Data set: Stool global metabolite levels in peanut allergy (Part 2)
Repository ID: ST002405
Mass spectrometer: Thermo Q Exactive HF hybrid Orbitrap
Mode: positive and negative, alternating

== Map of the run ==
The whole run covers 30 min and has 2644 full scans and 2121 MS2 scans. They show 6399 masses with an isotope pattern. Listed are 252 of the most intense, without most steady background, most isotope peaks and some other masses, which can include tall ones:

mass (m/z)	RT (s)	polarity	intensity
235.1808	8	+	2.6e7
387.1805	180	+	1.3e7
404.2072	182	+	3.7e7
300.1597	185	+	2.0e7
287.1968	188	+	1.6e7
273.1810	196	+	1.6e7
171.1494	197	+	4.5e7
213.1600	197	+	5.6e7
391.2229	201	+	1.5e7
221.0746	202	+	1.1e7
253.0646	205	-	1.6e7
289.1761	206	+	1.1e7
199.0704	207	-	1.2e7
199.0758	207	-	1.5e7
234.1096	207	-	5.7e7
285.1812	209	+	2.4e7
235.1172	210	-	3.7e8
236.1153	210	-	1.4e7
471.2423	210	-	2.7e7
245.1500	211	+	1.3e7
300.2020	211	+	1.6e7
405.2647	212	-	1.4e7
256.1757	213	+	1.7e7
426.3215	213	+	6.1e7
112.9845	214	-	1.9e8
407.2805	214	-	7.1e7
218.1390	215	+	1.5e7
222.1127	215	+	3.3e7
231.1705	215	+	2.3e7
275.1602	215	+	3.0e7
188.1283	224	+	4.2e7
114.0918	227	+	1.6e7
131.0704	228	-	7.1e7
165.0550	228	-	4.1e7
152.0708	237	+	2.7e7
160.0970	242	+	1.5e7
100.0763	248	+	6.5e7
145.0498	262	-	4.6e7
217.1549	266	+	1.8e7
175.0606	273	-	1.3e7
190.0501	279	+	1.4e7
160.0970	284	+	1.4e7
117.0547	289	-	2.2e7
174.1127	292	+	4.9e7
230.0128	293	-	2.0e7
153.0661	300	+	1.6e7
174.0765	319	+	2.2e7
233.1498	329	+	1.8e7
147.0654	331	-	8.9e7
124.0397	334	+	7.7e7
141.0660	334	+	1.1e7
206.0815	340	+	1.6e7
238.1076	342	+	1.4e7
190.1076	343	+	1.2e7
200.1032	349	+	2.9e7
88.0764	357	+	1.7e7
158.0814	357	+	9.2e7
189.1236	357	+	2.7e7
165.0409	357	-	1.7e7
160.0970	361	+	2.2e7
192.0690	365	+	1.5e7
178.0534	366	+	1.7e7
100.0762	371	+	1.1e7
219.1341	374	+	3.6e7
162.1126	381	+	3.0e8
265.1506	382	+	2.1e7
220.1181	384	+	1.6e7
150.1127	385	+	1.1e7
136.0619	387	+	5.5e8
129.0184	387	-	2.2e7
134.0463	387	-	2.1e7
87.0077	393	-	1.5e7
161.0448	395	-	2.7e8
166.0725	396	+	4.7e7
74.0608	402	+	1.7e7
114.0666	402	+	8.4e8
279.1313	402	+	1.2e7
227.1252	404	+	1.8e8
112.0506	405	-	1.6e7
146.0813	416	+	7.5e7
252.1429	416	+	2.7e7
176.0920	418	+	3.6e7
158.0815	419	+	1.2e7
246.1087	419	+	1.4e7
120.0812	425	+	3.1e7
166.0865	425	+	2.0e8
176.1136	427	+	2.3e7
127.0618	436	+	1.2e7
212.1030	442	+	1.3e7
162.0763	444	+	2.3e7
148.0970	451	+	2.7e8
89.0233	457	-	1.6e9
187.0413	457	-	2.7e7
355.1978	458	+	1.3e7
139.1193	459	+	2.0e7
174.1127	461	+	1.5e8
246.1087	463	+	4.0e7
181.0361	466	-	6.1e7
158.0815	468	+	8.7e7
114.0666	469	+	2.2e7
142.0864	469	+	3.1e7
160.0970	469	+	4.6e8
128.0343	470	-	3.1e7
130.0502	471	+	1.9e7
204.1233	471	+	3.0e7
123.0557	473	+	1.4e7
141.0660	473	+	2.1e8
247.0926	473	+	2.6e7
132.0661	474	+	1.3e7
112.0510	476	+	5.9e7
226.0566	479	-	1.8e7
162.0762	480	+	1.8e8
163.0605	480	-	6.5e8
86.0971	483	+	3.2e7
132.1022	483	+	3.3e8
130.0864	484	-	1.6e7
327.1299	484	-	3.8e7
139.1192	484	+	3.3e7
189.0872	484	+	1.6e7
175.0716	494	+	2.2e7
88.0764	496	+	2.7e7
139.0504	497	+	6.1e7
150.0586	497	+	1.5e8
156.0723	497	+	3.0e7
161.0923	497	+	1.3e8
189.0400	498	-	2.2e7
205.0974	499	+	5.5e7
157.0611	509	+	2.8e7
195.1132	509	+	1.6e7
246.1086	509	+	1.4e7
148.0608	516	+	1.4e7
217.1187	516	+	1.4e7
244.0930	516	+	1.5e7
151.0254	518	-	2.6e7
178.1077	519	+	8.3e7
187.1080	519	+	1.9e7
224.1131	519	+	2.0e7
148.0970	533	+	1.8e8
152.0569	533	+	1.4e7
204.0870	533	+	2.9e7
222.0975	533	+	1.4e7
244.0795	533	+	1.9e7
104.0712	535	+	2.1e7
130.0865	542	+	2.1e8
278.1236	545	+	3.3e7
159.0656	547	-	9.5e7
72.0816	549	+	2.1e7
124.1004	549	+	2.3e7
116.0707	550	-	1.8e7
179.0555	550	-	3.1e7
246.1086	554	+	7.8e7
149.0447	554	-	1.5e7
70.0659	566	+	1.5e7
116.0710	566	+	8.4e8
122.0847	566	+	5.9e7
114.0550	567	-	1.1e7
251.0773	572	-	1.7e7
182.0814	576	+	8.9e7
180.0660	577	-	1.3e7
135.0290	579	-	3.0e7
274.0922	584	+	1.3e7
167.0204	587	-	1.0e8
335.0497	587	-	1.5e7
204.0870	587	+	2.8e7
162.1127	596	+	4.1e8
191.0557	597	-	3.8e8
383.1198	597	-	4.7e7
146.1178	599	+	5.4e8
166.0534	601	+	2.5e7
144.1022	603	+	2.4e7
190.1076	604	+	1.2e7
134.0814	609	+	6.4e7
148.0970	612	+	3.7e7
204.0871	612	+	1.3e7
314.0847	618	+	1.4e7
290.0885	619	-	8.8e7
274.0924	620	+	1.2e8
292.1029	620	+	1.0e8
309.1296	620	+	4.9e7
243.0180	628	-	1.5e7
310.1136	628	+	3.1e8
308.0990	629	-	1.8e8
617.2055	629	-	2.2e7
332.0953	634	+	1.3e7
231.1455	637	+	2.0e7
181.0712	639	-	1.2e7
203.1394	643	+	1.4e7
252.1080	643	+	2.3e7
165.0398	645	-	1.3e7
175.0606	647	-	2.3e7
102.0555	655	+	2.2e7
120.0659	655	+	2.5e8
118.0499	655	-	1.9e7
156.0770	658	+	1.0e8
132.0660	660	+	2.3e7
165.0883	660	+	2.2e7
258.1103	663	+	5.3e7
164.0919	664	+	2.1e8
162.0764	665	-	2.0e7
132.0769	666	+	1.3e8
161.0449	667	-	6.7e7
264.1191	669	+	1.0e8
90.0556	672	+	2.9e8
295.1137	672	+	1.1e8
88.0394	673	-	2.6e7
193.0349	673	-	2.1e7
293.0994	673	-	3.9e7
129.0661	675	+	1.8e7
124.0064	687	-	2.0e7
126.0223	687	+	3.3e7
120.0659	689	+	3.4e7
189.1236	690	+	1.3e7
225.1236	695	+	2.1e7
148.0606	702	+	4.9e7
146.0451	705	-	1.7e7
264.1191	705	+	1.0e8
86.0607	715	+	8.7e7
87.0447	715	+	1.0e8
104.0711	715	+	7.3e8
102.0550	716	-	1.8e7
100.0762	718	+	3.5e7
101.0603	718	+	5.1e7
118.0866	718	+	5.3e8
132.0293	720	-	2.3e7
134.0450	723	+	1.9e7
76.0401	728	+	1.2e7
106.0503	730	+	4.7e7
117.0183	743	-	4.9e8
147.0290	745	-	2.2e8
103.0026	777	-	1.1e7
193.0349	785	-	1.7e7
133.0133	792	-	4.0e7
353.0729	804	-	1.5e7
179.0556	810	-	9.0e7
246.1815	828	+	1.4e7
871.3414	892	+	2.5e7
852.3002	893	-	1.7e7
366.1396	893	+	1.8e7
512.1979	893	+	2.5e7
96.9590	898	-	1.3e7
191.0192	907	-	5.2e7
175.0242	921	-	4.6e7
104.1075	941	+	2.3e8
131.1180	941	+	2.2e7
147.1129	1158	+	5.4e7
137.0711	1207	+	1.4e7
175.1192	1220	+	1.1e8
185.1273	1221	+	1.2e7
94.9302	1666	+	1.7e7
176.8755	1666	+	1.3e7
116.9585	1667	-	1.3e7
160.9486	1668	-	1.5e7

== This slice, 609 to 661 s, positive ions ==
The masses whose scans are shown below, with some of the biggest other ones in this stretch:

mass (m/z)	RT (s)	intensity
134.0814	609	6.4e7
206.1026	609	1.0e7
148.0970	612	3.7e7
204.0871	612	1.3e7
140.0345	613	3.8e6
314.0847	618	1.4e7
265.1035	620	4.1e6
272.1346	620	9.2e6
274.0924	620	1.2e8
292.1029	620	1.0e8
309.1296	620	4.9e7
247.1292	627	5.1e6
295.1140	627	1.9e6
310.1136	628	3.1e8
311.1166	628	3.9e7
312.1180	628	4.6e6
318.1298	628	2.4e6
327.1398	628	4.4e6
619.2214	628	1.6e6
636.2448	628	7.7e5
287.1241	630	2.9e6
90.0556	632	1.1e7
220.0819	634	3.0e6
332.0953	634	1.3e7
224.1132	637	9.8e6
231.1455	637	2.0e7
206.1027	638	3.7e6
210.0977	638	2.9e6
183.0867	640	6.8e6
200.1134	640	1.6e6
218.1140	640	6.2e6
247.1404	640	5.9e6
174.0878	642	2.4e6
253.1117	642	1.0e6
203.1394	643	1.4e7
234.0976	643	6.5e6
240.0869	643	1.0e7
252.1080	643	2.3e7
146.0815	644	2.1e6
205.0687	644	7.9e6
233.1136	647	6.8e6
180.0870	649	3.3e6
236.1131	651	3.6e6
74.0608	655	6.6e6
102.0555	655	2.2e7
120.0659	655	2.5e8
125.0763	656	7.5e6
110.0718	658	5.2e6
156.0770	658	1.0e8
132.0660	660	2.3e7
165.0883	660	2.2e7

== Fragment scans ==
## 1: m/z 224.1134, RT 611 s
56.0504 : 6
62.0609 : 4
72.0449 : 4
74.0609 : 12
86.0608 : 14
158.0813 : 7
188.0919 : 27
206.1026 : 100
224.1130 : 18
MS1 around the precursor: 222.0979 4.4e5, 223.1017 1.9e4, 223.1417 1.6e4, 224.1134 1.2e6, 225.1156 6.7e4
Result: C8H18NO6+; most likely C8H17NO6 as [M+H]+. No structure assigned. (p = 0.99). Likely class: Organooxygen compounds.
Assigned peaks:
- 56.0504 = C3H6N+
- 62.0609 = C2H8NO+
- 72.0449 = C3H6NO+
- 74.0609 = C3H8NO+
- 86.0608 = C4H8NO+
- 158.0813 = C7H12NO3+
- 188.0919 = C8H14NO4+
- 206.1026 = C8H16NO5+
- 224.1130 = precursor
Chance of each structure for C8H17NO6 [M+H]+:
- O=CC(NCCO)C(O)C(O)C(O)CO (in silico): 0.12
- 3-(2-hydroxyethylamino)-6-(hydroxymethyl)oxane-2,4,5-triol, OCCNC1C(O)OC(CO)C(O)C1O: 0.07
- OCCNCC1OC(O)(CO)C(O)C1O: 0.04
- not listed: 0.77

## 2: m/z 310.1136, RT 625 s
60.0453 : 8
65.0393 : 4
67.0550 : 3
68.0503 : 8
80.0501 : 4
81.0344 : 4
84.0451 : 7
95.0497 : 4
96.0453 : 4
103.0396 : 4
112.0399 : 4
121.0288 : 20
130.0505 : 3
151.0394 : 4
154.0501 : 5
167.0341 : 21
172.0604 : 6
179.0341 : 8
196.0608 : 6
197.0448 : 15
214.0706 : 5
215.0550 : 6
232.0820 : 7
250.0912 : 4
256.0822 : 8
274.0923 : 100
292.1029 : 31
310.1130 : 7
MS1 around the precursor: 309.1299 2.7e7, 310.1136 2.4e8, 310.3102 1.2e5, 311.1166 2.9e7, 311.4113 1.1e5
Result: [M+H]+ of N-acetylneuraminate (C11H19NO9); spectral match. CC(=O)NC1C(O)CC(O)(C(=O)O)OC1C(O)C(O)CO The spectrum does not separate it from Aceneuramic acid (CC(=O)NC(C(O)CC(=O)C(=O)O)C(O)C(O)C(O)CO).
Assigned peaks:
- 60.0453 = C2H6NO+
- 65.0393 = C5H5+
- 67.0550 = C5H7+
- 68.0503 = C4H6N+
- 80.0501 = C5H6N+
- 81.0344 = C5H5O+
- 84.0451 = C4H6NO+
- 95.0497 = C6H7O+
- 96.0453 = C5H6NO+
- 103.0396 = C4H7O3+
- 112.0399 = C5H6NO2+
- 121.0288 = C7H5O2+
- 130.0505 = C5H8NO3+
- 151.0394 = C8H7O3+
- 154.0501 = C7H8NO3+
- 167.0341 = C8H7O4+
- 172.0604 = C7H10NO4+
- 179.0341 = C9H7O4+
- 196.0608 = C9H10NO4+
- 197.0448 = C9H9O5+
- 214.0706 = C9H12NO5+
- 215.0550 = C9H11O6+
- 232.0820 = C9H14NO6+
- 250.0912 = C9H16NO7+
- 256.0822 = C11H14NO6+
- 274.0923 = C11H16NO7+
- 292.1029 = C11H18NO8+
- 310.1130 = precursor

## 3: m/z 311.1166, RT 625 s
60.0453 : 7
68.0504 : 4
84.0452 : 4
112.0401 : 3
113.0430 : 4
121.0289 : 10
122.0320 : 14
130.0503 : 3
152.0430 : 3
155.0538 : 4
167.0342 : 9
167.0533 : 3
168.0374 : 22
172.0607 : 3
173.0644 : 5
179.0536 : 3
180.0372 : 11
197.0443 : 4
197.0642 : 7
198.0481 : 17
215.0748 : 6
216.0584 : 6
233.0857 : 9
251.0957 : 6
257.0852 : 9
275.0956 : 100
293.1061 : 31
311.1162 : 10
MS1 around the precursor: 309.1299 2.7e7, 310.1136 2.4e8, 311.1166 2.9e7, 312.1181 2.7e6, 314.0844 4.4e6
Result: The ion is C11H20NO9+. What was isolated is the M+1 isotope of that ion.

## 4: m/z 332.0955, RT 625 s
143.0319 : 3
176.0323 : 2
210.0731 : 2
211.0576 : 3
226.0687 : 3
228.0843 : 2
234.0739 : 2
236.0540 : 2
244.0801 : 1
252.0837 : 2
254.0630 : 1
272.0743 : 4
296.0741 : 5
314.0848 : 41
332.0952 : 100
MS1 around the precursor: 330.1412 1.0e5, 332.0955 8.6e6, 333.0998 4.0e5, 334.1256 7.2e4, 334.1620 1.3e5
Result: C11H19NO9, seen as [M+Na]+. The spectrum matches N-acetylneuraminate, CC(=O)NC1C(O)CC(O)(C(=O)O)OC1C(O)C(O)CO (MSI level 2). (Organic oxygen compounds / Organooxygen compounds).
Assigned peaks:
- 143.0319 = C4H8NaO4+
- 210.0731 = C8H13NNaO4+
- 211.0576 = C8H12NaO5+
- 226.0687 = C8H13NNaO5+
- 228.0843 = C8H15NNaO5+
- 244.0801 = C8H15NNaO6+
- 252.0837 = C10H15NNaO5+
- 254.0630 = C9H13NNaO6+
- 272.0743 = C9H15NNaO7+
- 314.0848 = C11H17NNaO8+
- 332.0952 = precursor

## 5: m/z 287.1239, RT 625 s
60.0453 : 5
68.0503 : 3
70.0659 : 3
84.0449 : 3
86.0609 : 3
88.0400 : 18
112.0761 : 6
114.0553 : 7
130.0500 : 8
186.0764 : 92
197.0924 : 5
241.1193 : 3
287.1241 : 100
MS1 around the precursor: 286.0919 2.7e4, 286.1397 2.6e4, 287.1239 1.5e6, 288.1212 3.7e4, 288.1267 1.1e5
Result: The ion is C12H19N2O6+. (p = 1.00). Likely class: Carboxylic acids and derivatives.
Assigned peaks:
- 60.0453 = C2H6NO+
- 88.0400 = C3H6NO2+
- 112.0761 = C6H10NO+
- 114.0553 = C5H8NO2+
- 130.0500 = C5H8NO3+
- 186.0764 = C8H12NO4+
- 197.0924 = C9H13N2O3+
- 287.1241 = precursor
Chance of each structure:
- Deoxymugineic acid (DMA), O=C(O)C(O)CCNC(CCN1CCC1C(=O)O)C(=O)O as [M+H-H2O]+: 0.20
- O=C(O)C1CCN1CCC(C(=O)O)N1CCC1C(=O)O as [M+H]+ (in silico): 0.15
- not listed: 0.65

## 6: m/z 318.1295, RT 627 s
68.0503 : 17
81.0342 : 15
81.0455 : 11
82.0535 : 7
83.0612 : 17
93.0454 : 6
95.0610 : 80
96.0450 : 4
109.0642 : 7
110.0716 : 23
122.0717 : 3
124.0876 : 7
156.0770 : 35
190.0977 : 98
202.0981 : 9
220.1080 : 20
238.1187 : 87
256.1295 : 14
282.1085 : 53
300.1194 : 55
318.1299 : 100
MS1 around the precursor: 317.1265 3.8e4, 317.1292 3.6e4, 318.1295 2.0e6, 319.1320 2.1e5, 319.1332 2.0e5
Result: C12H20N3O7+; most likely C12H19N3O7 as [M+H]+. No structure assigned. (p = 0.98). Likely class: Carboxylic acids and derivatives.
Assigned peaks:
- 68.0503 = C4H6N+
- 81.0342 = C5H5O+
- 81.0455 = C4H5N2+
- 83.0612 = C4H7N2+
- 93.0454 = C5H5N2+
- 95.0610 = C5H7N2+
- 96.0450 = C5H6NO+
- 109.0642 = C7H9O+
- 110.0716 = C5H8N3+
- 124.0876 = C6H10N3+
- 156.0770 = C6H10N3O2+
- 190.0977 = C10H12N3O+
- 202.0981 = C11H12N3O+
- 220.1080 = C11H14N3O2+
- 238.1187 = C11H16N3O3+
- 256.1295 = C11H18N3O4+
- 282.1085 = C12H16N3O5+
- 300.1194 = C12H18N3O6+
- 318.1299 = precursor
Chance of each structure for C12H19N3O7 [M+H]+:
- <small>D</small>-Fructose-<small>L</small>-histidine, O=C(O)C(Cc1cnc[nH]1)NCC(=O)C(O)C(O)C(O)CO: 0.20
- N-(1-Deoxy-1-fructosyl)histidine, O=C(O)C(Cc1c[nH]cn1)NCC1(O)OC(CO)C(O)C1O: 0.12
- O=C(O)C(Cc1cnc[nH]1)NCC1(O)OCC(O)C(O)C1O: 0.05
- not listed: 0.63

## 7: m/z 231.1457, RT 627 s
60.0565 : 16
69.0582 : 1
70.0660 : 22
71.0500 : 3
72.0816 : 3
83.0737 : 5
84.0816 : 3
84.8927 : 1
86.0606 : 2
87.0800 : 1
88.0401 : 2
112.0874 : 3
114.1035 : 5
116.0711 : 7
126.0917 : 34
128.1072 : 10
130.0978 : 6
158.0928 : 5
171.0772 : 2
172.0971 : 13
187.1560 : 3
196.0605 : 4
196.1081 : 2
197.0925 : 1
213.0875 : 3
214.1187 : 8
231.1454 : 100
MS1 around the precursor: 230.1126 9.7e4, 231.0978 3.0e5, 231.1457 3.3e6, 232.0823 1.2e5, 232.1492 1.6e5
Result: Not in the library, but it fragments like Octopine (CC(NC(CCCN=C(N)N)C(=O)O)C(=O)O) offset by -15.9949 = -O. So [M+H]+ of C9H18N4O3. Treat the relationship as a lead only.
Assigned peaks:
- 70.0660 = C4H8N+
- 72.0816 = C4H10N+
- 87.0800 = C5H11O+
- 112.0874 = C5H10N3+
- 114.1035 = C5H12N3+
- 116.0711 = C5H10NO2+
- 126.0917 = C7H12NO+
- 128.1072 = C7H14NO+
- 130.0978 = C5H12N3O+
- 158.0928 = C6H12N3O2+
- 172.0971 = C8H14NO3+
- 214.1187 = C9H16N3O3+
- 231.1454 = precursor

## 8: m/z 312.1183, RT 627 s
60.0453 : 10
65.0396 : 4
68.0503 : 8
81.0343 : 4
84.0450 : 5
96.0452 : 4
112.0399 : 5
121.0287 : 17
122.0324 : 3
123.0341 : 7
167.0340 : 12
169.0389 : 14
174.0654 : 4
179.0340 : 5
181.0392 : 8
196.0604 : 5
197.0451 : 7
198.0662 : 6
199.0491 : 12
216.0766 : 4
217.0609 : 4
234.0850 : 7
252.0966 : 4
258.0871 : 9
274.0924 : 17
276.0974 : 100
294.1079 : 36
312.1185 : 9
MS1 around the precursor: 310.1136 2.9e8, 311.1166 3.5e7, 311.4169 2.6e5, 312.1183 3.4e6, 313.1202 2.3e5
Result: Precursor loses H2O to 294.1079, 2 H2O to 276.0974. By mass alone: 112.0399 C5H6NO2+, 84.0450 C4H6NO+, 68.0503 C4H6N+, 60.0453 C2H6NO+. Candidate ion formulas, none certain: C13H18N3O6+ 0.39; C9H24NNaO7P+ 0.18.

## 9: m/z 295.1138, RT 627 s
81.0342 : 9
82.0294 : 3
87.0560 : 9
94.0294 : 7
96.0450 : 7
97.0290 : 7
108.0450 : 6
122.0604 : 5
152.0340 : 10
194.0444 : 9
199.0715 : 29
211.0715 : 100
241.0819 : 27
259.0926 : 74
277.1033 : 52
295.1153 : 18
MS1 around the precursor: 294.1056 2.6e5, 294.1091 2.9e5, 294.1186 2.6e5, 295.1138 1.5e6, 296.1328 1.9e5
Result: C10H19N2O8+; most likely C10H18N2O8 as [M+H]+. No structure assigned. (p = 0.95). Likely class: Carboxylic acids and derivatives.
Assigned peaks:
- 81.0342 = C5H5O+
- 87.0560 = C3H7N2O+
- 94.0294 = C5H4NO+
- 96.0450 = C5H6NO+
- 97.0290 = C5H5O2+
- 108.0450 = C6H6NO+
- 122.0604 = C7H8NO+
- 152.0340 = C7H6NO3+
- 194.0444 = C9H8NO4+
- 199.0715 = C8H11N2O4+
- 211.0715 = C9H11N2O4+
- 241.0819 = C10H13N2O5+
- 259.0926 = C10H15N2O6+
- 277.1033 = C10H17N2O7+
- 295.1153 = precursor
Chance of each structure for C10H18N2O8 [M+H]+:
- Fructose-asparagine, NC(=O)CC(NCC(=O)C(O)C(O)C(O)CO)C(=O)O: 0.15
- NC(=O)CC(NCC1(O)OCC(O)C(O)C1O)C(=O)O: 0.04
- NC(=O)CC(NC(C=O)C(O)C(O)C(O)CO)C(=O)O (in silico): 0.04
- not listed: 0.77

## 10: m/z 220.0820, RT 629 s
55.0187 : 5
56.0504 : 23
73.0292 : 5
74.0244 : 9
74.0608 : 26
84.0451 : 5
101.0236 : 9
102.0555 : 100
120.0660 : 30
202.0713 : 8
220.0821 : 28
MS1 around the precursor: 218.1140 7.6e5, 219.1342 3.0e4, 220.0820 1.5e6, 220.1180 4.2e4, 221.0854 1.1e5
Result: O-succinyl-homoserine, C8H13NO6, [M+H]+, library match (level 2). SMILES C(CC(=O)O)C(=O)OCCC(N)C(=O)O.
Assigned peaks:
- 55.0187 = C3H3O+
- 56.0504 = C3H6N+
- 73.0292 = C3H5O2+
- 74.0244 = C2H4NO2+
- 74.0608 = C3H8NO+
- 84.0451 = C4H6NO+
- 101.0236 = C4H5O3+ (*C(=O)CCC(=O)O)
- 102.0555 = C4H8NO2+ (*CCC(N)C(=O)O)
- 120.0660 = C4H10NO3+ (*OCCC(N)C(=O)O)
- 202.0713 = C8H12NO5+
- 220.0821 = precursor

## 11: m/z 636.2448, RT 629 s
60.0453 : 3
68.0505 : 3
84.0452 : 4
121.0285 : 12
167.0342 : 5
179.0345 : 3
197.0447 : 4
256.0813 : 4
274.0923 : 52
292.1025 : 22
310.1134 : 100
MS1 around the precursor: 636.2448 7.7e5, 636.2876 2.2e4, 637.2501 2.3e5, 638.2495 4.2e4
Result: Elutes with scan 2, and the two masses fit one molecule, C11H19NO9, as [M+H]+ there and [2M+NH4]+ here. So this ion is probably C22H42N3O18+.
Assigned peaks:
- 121.0285 = C7H5O2+
- 167.0342 = C8H7O4+
- 274.0923 = C11H16NO7+
- 292.1025 = C11H18NO8+
- 310.1134 = C11H20NO9+

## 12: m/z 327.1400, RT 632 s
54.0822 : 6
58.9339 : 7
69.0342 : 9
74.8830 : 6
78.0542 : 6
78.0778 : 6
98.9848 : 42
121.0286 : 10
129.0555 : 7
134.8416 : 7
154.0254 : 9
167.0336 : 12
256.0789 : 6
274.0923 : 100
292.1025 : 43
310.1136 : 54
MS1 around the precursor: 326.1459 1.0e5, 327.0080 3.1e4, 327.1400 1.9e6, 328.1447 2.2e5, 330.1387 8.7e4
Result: Comes out with scan 2, and together they fit one molecule, C11H19NO9, as [M+H]+ there and [M+NH4]+ here. The ion is then C11H23N2O9+.
Assigned peaks:
- 69.0342 = C4H5O+
- 78.0542 = C2H8NO2+
- 121.0286 = C7H5O2+
- 129.0555 = C6H9O3+
- 167.0336 = C8H7O4+
- 274.0923 = C11H16NO7+
- 292.1025 = C11H18NO8+
- 310.1136 = C11H20NO9+
Chance of each structure for C11H19NO9 [M+NH4]+:
- N-acetylneuraminate, CC(=O)NC1C(O)CC(O)(C(=O)O)OC1C(O)C(O)CO: 0.14
- Aceneuramic acid, CC(=O)NC(C(O)CC(=O)C(=O)O)C(O)C(O)C(O)CO: 0.08
- not listed: 0.78

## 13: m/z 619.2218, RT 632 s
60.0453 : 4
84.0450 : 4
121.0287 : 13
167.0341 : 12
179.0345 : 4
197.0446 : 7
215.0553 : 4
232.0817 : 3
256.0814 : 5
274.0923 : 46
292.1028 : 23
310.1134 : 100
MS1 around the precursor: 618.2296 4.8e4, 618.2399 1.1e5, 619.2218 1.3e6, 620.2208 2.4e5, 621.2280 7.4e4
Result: Comes out with scan 2, and together they fit one molecule, C11H19NO9, as [M+H]+ there and [2M+H]+ here. So this ion is probably C22H39N2O18+.
Assigned peaks:
- 121.0287 = C7H5O2+
- 167.0341 = C8H7O4+
- 179.0345 = C9H7O4+
- 197.0446 = C9H9O5+
- 256.0814 = C11H14NO6+
- 274.0923 = C11H16NO7+
- 292.1028 = C11H18NO8+
- 310.1134 = C11H20NO9+

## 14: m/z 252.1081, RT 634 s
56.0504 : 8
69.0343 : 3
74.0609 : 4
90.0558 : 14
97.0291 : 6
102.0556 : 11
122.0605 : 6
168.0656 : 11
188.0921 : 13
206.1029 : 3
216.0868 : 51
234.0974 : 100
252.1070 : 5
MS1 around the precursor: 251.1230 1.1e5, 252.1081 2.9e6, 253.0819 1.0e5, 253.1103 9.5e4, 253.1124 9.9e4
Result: C9H18NO7+; most likely C9H17NO7 as [M+H]+. No structure assigned. (p = 0.99).
Assigned peaks:
- 56.0504 = C3H6N+
- 90.0558 = C3H8NO2+
- 97.0291 = C5H5O2+
- 102.0556 = C4H8NO2+
- 122.0605 = C7H8NO+
- 168.0656 = C8H10NO3+
- 188.0921 = C8H14NO4+
- 216.0868 = C9H14NO5+
- 234.0974 = C9H16NO6+
- 252.1070 = precursor
Chance of each structure for C9H17NO7 [M+H]+:
- N-(1-Deoxy-1-fructosyl)alanine, CC(NCC1(O)OC(CO)C(O)C1O)C(=O)O: 0.21
- N-(1-deoxy-fructopyranos-1-yl)-alanine betaine, CC(NCC1(O)OCC(O)C(O)C1O)C(=O)O: 0.16
- CC(NC(C=O)C(O)C(O)C(O)CO)C(=O)O: 0.14
- CC(NCC(=O)C(O)C(O)C(O)CO)C(=O)O: 0.04
- not listed: 0.45

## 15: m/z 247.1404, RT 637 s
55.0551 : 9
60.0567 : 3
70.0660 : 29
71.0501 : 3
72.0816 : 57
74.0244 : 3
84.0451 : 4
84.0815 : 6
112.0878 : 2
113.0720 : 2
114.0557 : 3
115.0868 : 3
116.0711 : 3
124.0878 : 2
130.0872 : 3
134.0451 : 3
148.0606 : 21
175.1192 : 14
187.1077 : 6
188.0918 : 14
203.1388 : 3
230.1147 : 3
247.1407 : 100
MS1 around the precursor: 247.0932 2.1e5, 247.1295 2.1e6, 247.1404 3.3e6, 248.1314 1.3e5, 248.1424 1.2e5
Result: C9H19N4O4+; most likely C9H18N4O4 as [M+H]+. No structure assigned. (p = 0.77).
Assigned peaks:
- 55.0551 = C4H7+
- 70.0660 = C4H8N+
- 71.0501 = C4H7O+
- 72.0816 = C4H10N+
- 74.0244 = C2H4NO2+
- 84.0451 = C4H6NO+
- 84.0815 = C5H10N+
- 112.0878 = C5H10N3+
- 114.0557 = C5H8NO2+
- 115.0868 = C5H11N2O+
- 116.0711 = C5H10NO2+
- 130.0872 = C6H12NO2+
- 134.0451 = C4H8NO4+
- 148.0606 = C5H10NO4+
- 175.1192 = C6H15N4O2+
- 187.1077 = C8H15N2O3+
- 188.0918 = C8H14NO4+
- 230.1147 = C9H16N3O4+
- 247.1407 = precursor
Chance of each structure for C9H18N4O4 [M+H]+:
- CC(O)C(=O)NC(CCCNC(=N)N)C(=O)O (in silico): 0.13
- not listed: 0.87

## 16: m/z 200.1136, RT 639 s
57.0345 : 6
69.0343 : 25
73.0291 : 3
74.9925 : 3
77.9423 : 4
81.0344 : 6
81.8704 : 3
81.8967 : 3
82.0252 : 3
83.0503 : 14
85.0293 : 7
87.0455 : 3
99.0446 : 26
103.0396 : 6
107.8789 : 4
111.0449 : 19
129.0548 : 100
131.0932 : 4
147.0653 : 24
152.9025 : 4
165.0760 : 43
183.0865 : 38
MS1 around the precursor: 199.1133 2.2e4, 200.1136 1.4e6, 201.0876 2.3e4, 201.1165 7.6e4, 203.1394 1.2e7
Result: Level 3: C6H14O6 | [M+NH4]+ | Mannitol or isomer | OCC(O)C(O)C(O)C(O)CO. Compound class: Organooxygen compounds.
Assigned peaks:
- 57.0345 = C3H5O+
- 69.0343 = C4H5O+
- 81.0344 = C5H5O+
- 83.0503 = C5H7O+
- 85.0293 = C4H5O2+
- 99.0446 = C5H7O2+
- 103.0396 = C4H7O3+
- 111.0449 = C6H7O2+
- 129.0548 = C6H9O3+
- 147.0653 = C6H11O4+
- 165.0760 = C6H13O5+
- 183.0865 = C6H15O6+

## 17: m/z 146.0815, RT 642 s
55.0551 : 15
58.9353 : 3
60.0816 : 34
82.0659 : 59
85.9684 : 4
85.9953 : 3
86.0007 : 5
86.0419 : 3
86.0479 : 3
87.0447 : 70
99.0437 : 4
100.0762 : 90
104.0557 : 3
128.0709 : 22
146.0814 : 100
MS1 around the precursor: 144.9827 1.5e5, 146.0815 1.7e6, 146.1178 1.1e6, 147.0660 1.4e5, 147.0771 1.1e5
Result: C6H12NO3+; most likely C6H11NO3 as [M+H]+. No structure assigned. (p = 0.96).
Assigned peaks:
- 55.0551 = C4H7+
- 60.0816 = C3H10N+
- 82.0659 = C5H8N+
- 87.0447 = C4H7O2+
- 99.0437 = C5H7O2+
- 100.0762 = C5H10NO+
- 128.0709 = C6H10NO2+
- 146.0814 = precursor
Chance of each structure for C6H11NO3 [M+H]+:
- O=C(O)C1CCC(O)CN1: 0.10
- O=C(O)C1CC(O)CCN1: 0.07
- not listed: 0.83

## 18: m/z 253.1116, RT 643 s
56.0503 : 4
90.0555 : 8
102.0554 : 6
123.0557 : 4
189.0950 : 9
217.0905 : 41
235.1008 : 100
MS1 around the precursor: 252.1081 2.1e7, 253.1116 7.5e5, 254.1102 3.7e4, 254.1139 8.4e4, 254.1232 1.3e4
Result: Best ion formula, uncertain: C9H18NO7+. What was isolated is the M+1 isotope of that ion.

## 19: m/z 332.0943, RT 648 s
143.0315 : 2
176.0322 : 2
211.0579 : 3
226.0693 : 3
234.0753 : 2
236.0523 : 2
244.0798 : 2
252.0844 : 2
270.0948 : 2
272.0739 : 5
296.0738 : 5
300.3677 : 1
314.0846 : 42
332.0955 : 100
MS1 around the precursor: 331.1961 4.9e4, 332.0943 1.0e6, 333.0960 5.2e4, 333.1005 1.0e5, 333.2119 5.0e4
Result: Putatively N-acetylneuraminate (C11H19NO9, [M+Na]+): O1C(C(O)C(O)CO)C(NC(C)=O)C(O)CC1(O)C(=O)O.
Assigned peaks:
- 143.0315 = C4H8NaO4+
- 211.0579 = C8H12NaO5+
- 226.0693 = C8H13NNaO5+
- 244.0798 = C8H15NNaO6+
- 252.0844 = C10H15NNaO5+
- 270.0948 = C10H17NNaO6+
- 272.0739 = C9H15NNaO7+
- 314.0846 = C11H17NNaO8+
- 332.0955 = precursor

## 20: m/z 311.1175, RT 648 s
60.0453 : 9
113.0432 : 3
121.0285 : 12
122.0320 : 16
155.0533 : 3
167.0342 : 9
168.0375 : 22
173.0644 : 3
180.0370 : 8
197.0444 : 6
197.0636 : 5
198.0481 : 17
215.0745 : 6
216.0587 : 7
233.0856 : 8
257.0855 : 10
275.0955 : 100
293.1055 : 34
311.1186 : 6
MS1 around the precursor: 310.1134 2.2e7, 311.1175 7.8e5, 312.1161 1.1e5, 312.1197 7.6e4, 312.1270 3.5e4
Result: Best ion formula, uncertain: C11H20NO9+. What was isolated is the M+1 isotope of that ion.

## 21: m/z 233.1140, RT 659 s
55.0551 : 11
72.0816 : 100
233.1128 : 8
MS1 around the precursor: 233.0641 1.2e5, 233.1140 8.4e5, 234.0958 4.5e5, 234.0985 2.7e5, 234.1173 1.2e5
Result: Likely H-val-asp-oh, CC(C)C(N)C(=O)NC(CC(=O)O)C(=O)O or a close isomer (C9H16N2O5, [M+H]+). (p = 0.72). Likely class: Carboxylic acids and derivatives.
Assigned peaks:
- 55.0551 = C4H7+
- 72.0816 = C4H10N+
- 233.1128 = precursor

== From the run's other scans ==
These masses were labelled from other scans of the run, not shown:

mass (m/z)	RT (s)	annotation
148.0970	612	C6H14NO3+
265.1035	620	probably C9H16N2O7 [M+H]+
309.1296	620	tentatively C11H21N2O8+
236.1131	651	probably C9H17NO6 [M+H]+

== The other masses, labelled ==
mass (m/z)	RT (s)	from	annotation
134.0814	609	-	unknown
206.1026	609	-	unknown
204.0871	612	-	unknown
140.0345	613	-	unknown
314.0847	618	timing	probably [M+Na]+ of the molecule that gives 309.1296 (tentatively C11H17NO8)
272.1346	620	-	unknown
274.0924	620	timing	probably [M+H-H2O]+ of the molecule that gives 309.1296 (tentatively C11H17NO8)
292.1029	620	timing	probably [M+H]+ of the molecule that gives 309.1296 (tentatively C11H17NO8)
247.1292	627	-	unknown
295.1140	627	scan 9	probably C10H18N2O8 [M+H]+
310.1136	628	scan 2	putatively N-acetylneuraminate or an isomer, C11H19NO9 [M+H]+
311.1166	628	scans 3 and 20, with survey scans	probably an isotope peak of 310.1136
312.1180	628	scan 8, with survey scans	probably an isotope peak of 310.1136
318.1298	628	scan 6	probably C12H19N3O7 [M+H]+
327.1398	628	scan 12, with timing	probably [M+NH4]+ of the molecule that gives 310.1136 (putatively N-acetylneuraminate or an isomer)
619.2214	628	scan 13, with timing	probably [2M+H]+ of the molecule that gives 310.1136 (putatively N-acetylneuraminate or an isomer)
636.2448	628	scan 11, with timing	probably [2M+NH4]+ of the molecule that gives 310.1136 (putatively N-acetylneuraminate or an isomer)
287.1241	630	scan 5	C12H19N2O6+
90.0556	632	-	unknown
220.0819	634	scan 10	putatively O-succinyl-homoserine, C8H13NO6 [M+H]+
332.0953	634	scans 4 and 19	putatively N-acetylneuraminate, C11H19NO9 [M+Na]+
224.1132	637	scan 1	probably C8H17NO6 [M+H]+
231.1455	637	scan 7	probably C9H18N4O3 [M+H]+
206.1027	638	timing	probably [M+H-H2O]+ of the molecule that gives 224.1132 (C8H17NO6)
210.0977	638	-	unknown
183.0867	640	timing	probably [M+H]+ of the molecule that gives 200.1134 (tentatively Mannitol or an isomer)
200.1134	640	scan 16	tentatively Mannitol or an isomer, C6H14O6 [M+NH4]+
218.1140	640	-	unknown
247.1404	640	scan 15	probably C9H18N4O4 [M+H]+
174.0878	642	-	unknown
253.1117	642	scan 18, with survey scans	probably an isotope peak of 252.1080
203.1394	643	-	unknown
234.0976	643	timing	probably [M+H-H2O]+ of the molecule that gives 252.1080 (C9H17NO7)
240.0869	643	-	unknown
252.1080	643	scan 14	probably C9H17NO7 [M+H]+
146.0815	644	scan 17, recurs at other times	probably C6H11NO3 [M+H]+ (perhaps background, or a peak's tail)
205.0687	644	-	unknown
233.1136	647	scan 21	likely H-val-asp-oh or an isomer, C9H16N2O5 [M+H]+
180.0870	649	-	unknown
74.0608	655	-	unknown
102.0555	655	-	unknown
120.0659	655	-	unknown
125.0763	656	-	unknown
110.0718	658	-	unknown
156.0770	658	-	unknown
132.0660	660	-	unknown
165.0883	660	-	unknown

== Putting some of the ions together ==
- At 620 s, 4 masses probably come from one molecule, C11H17NO8: 309.1296 [M+NH4]+, 292.1029 [M+H]+, 314.0847 [M+Na]+ and 274.0924 [M+H-H2O]+.
- At 628 s, 4 masses probably come from one molecule, putatively N-acetylneuraminate or an isomer (C11H19NO9): 310.1136 [M+H]+, 327.1398 [M+NH4]+, 619.2214 [2M+H]+ and 636.2448 [2M+NH4]+.
- At 637 s, 2 masses probably come from one molecule, C8H17NO6: 224.1132 [M+H]+ and 206.1027 [M+H-H2O]+.
- At 640 s, 2 masses probably come from one molecule, tentatively Mannitol or an isomer (C6H14O6): 200.1134 [M+NH4]+ and 183.0867 [M+H]+.
- At 643 s, 2 masses probably come from one molecule, C9H17NO7: 252.1080 [M+H]+ and 234.0976 [M+H-H2O]+.